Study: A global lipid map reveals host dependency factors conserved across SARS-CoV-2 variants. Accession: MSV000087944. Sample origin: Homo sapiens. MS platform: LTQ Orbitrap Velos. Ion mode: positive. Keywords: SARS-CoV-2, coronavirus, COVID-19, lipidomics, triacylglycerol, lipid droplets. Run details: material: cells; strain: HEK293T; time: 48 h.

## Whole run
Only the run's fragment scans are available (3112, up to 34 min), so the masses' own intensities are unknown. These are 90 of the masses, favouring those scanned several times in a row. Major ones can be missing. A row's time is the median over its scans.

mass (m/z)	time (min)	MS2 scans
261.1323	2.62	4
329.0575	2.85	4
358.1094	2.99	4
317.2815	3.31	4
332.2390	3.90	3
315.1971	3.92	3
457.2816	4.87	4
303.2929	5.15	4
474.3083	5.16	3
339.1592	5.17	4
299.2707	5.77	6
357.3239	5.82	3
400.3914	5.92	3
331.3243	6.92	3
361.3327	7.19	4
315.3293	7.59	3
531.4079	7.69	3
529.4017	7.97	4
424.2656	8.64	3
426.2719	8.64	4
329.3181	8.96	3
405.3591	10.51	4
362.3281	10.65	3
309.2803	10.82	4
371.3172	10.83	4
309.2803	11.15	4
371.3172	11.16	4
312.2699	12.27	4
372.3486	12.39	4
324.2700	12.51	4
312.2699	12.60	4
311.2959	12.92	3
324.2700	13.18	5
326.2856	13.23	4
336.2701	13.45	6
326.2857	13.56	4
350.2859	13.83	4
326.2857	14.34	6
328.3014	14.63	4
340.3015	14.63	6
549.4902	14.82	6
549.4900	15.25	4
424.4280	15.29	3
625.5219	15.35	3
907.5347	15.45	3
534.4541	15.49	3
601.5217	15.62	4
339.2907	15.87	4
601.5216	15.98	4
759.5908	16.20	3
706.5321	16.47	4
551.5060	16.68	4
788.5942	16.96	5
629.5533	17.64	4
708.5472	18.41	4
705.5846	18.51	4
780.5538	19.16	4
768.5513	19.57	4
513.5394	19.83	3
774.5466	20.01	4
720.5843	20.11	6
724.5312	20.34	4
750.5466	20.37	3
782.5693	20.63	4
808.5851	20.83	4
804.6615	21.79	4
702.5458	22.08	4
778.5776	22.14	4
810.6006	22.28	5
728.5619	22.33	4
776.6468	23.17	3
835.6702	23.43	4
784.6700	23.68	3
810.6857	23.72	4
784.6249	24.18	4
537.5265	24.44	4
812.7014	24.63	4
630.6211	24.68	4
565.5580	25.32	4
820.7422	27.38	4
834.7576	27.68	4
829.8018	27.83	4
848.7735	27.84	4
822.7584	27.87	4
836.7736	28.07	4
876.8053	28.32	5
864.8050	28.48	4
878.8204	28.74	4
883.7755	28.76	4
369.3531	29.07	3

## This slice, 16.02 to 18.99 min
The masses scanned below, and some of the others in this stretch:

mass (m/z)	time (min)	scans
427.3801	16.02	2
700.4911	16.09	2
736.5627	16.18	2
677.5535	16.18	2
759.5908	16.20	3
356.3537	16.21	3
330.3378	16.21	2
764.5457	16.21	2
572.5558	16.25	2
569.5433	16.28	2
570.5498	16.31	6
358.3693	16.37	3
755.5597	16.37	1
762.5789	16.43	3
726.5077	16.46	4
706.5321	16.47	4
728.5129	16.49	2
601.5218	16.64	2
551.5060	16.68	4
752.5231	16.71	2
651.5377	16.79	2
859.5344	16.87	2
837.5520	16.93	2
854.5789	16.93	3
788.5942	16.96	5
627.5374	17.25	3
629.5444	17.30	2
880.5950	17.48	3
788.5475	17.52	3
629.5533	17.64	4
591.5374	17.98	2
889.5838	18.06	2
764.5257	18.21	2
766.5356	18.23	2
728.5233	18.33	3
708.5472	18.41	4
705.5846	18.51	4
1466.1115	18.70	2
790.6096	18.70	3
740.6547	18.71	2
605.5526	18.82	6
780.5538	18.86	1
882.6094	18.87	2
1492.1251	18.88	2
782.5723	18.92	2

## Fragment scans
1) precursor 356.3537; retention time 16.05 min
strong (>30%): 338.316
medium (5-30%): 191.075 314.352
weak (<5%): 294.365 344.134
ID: Composition C22H46NO2+; not identified further.

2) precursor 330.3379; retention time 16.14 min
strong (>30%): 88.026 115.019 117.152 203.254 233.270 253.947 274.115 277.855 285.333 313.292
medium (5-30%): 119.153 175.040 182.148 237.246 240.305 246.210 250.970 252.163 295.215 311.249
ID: Ion formula probably C20H44NO2+. Much of the strong signal is not assigned to this ion.

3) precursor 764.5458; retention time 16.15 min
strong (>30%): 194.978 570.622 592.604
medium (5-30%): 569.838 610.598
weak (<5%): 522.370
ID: Ion formula probably C40H79NO10P+. This scan alone may not settle the call.

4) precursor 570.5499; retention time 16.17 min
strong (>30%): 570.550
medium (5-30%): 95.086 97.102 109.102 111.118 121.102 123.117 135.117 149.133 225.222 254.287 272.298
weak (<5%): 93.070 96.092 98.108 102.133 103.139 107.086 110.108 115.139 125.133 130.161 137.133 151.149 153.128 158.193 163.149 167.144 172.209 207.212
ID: Low-mass fragments fit 163.149 C12H19+, 153.128 C10H17O+, 151.149 C11H19+, 149.133 C11H17+, 137.133 C10H17+, 135.117 C10H15+, 125.133 C9H17+, 123.117 C9H15+, 121.102 C9H13+, 111.118 C8H15+, 109.102 C8H13+, 107.086 C8H11+, 97.102 C7H13+, 95.086 C7H11+, 93.070 C7H9+.

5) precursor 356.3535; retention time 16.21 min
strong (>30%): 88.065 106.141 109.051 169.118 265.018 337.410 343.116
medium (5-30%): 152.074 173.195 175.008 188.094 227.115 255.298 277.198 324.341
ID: Ion formula probably C22H46NO2+. Much of the strong signal is not assigned to this ion.

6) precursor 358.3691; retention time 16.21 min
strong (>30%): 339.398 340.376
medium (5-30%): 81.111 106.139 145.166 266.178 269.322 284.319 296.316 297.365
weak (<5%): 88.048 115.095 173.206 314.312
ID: Ion formula probably C22H48NO2+.

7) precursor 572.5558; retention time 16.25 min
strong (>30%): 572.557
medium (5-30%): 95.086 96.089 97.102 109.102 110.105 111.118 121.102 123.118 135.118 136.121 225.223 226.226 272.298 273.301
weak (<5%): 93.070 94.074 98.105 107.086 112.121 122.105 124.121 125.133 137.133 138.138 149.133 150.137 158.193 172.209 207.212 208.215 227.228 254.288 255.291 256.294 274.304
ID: Low-mass fragments fit 149.133 C11H17+, 137.133 C10H17+, 135.118 C10H15+, 125.133 C9H17+, 123.118 C9H15+, 121.102 C9H13+, 111.118 C8H15+, 109.102 C8H13+, 107.086 C8H11+, 97.102 C7H13+, 95.086 C7H11+, 93.070 C7H9+.

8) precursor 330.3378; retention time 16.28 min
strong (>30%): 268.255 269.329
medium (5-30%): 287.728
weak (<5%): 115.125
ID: Composition C20H44NO2+; not identified further. This scan alone may not settle the call. Much of the strong signal is not assigned to this ion.

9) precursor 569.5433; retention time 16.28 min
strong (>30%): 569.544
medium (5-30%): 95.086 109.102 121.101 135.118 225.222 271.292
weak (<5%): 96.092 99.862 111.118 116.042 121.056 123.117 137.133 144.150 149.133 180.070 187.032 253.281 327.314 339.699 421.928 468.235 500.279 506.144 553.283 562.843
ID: Low-mass fragments fit 149.133 C11H17+, 144.150 C7H18N3+, 137.133 C10H17+, 135.118 C10H15+, 123.117 C9H15+, 121.101 C9H13+, 111.118 C8H15+, 109.102 C8H13+, 95.086 C7H11+.

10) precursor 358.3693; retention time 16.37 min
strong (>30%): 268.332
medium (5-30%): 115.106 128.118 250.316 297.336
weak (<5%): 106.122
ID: Ion formula probably C22H48NO2+.

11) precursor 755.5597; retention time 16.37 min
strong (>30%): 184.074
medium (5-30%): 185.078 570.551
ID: Ranked ion formulas (unconfirmed): C45H75N2O7+ 0.08.

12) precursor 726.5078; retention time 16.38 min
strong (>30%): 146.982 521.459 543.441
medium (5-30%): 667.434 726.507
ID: C38H74NNaO8P+; most likely C38H74NO8P as [M+Na]+. No structure assigned. Class: Glycerophospholipids.
Peak formulas, by exact mass:
- 146.982: C2H5NaO4P+
- 543.441: C33H60NaO4+
- 667.434: C35H65NaO8P+ loss of C3H9N
- 726.507: C38H74NNaO8P+ (precursor)

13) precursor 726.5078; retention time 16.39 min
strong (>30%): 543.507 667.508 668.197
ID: C38H74NNaO8P+; most likely C38H74NO8P as [M+Na]+. No structure assigned. This scan alone may not settle the call.
Peak formulas, by exact mass:
- 667.508: C37H73NaO6P+ loss of CHNO2

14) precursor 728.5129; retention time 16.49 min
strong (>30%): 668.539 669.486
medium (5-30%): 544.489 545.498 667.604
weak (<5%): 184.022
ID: Tentatively the lipid PC 30:1 (C38H74NO8P, [M+Na]+). The selected precursor is its M+2 isotope peak.

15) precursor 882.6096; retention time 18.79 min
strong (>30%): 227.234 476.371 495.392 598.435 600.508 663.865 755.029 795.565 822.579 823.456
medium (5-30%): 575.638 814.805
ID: Ion formula probably C45H89NO13P+. This ion alone may not settle the call.

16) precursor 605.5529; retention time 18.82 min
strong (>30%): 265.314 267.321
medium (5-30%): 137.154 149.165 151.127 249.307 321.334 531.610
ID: Composition C39H73O4+; not identified further. This scan alone may not settle the call. Much of the strong signal is not assigned to this ion.

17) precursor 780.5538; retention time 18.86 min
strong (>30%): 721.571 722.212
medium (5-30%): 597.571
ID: Ion formula probably C42H80NNaO8P+. This scan alone may not settle the call. Much of the strong signal is not assigned to this ion.

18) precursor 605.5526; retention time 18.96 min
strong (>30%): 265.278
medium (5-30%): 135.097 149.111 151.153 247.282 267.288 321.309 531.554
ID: Composition C39H73O4+; not identified further. This scan alone may not settle the call. Much of the strong signal is not assigned to this ion.

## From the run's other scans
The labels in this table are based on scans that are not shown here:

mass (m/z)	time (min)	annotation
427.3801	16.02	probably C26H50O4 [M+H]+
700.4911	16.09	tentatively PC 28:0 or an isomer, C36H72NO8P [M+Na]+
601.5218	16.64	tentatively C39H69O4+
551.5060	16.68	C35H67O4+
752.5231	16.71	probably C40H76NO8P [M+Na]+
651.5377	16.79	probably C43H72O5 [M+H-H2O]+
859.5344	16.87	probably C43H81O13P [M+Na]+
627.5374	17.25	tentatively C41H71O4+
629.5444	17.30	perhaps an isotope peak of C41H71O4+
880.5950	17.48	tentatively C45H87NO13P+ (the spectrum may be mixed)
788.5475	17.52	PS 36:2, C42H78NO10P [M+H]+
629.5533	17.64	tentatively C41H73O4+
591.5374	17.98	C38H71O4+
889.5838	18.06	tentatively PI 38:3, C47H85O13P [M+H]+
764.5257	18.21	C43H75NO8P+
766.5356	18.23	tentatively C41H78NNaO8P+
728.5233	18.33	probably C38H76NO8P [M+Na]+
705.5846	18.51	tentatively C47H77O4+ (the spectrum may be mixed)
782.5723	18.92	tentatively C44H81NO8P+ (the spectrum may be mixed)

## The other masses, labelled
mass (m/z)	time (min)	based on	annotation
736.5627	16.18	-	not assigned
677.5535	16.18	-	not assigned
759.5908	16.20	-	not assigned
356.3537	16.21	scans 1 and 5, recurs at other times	probably C22H46NO2+ (perhaps background, or a peak's tail)
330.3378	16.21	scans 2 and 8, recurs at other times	tentatively C20H44NO2+ (the spectrum may be mixed) (perhaps background, or a peak's tail)
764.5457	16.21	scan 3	tentatively C40H79NO10P+
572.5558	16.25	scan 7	not assigned
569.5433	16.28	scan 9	not assigned
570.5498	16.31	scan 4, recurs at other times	not assigned (perhaps background, or a peak's tail)
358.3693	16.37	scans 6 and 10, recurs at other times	tentatively C22H48NO2+ (perhaps background, or a peak's tail)
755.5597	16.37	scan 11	not assigned
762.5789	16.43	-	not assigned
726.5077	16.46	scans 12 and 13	probably C38H74NO8P [M+Na]+
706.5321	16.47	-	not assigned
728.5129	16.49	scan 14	perhaps an isotope peak of C38H74NNaO8P+
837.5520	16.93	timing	probably [M+H]+ of the molecule that gives 859.5344 (C43H81O13P)
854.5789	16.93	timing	probably [M+NH4]+ of the molecule that gives 859.5344 (C43H81O13P)
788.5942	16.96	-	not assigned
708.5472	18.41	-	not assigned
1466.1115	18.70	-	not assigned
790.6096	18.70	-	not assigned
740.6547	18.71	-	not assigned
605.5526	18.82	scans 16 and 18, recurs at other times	probably C39H73O4+ (the spectrum may be mixed) (perhaps background, or a peak's tail)
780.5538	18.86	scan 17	tentatively C42H80NNaO8P+ (the spectrum may be mixed)
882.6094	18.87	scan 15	tentatively C45H89NO13P+
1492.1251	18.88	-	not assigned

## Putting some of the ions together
- At 16.87 min, 3 masses probably come from one molecule, C43H81O13P: 859.5344 [M+Na]+, 837.5520 [M+H]+ and 854.5789 [M+NH4]+.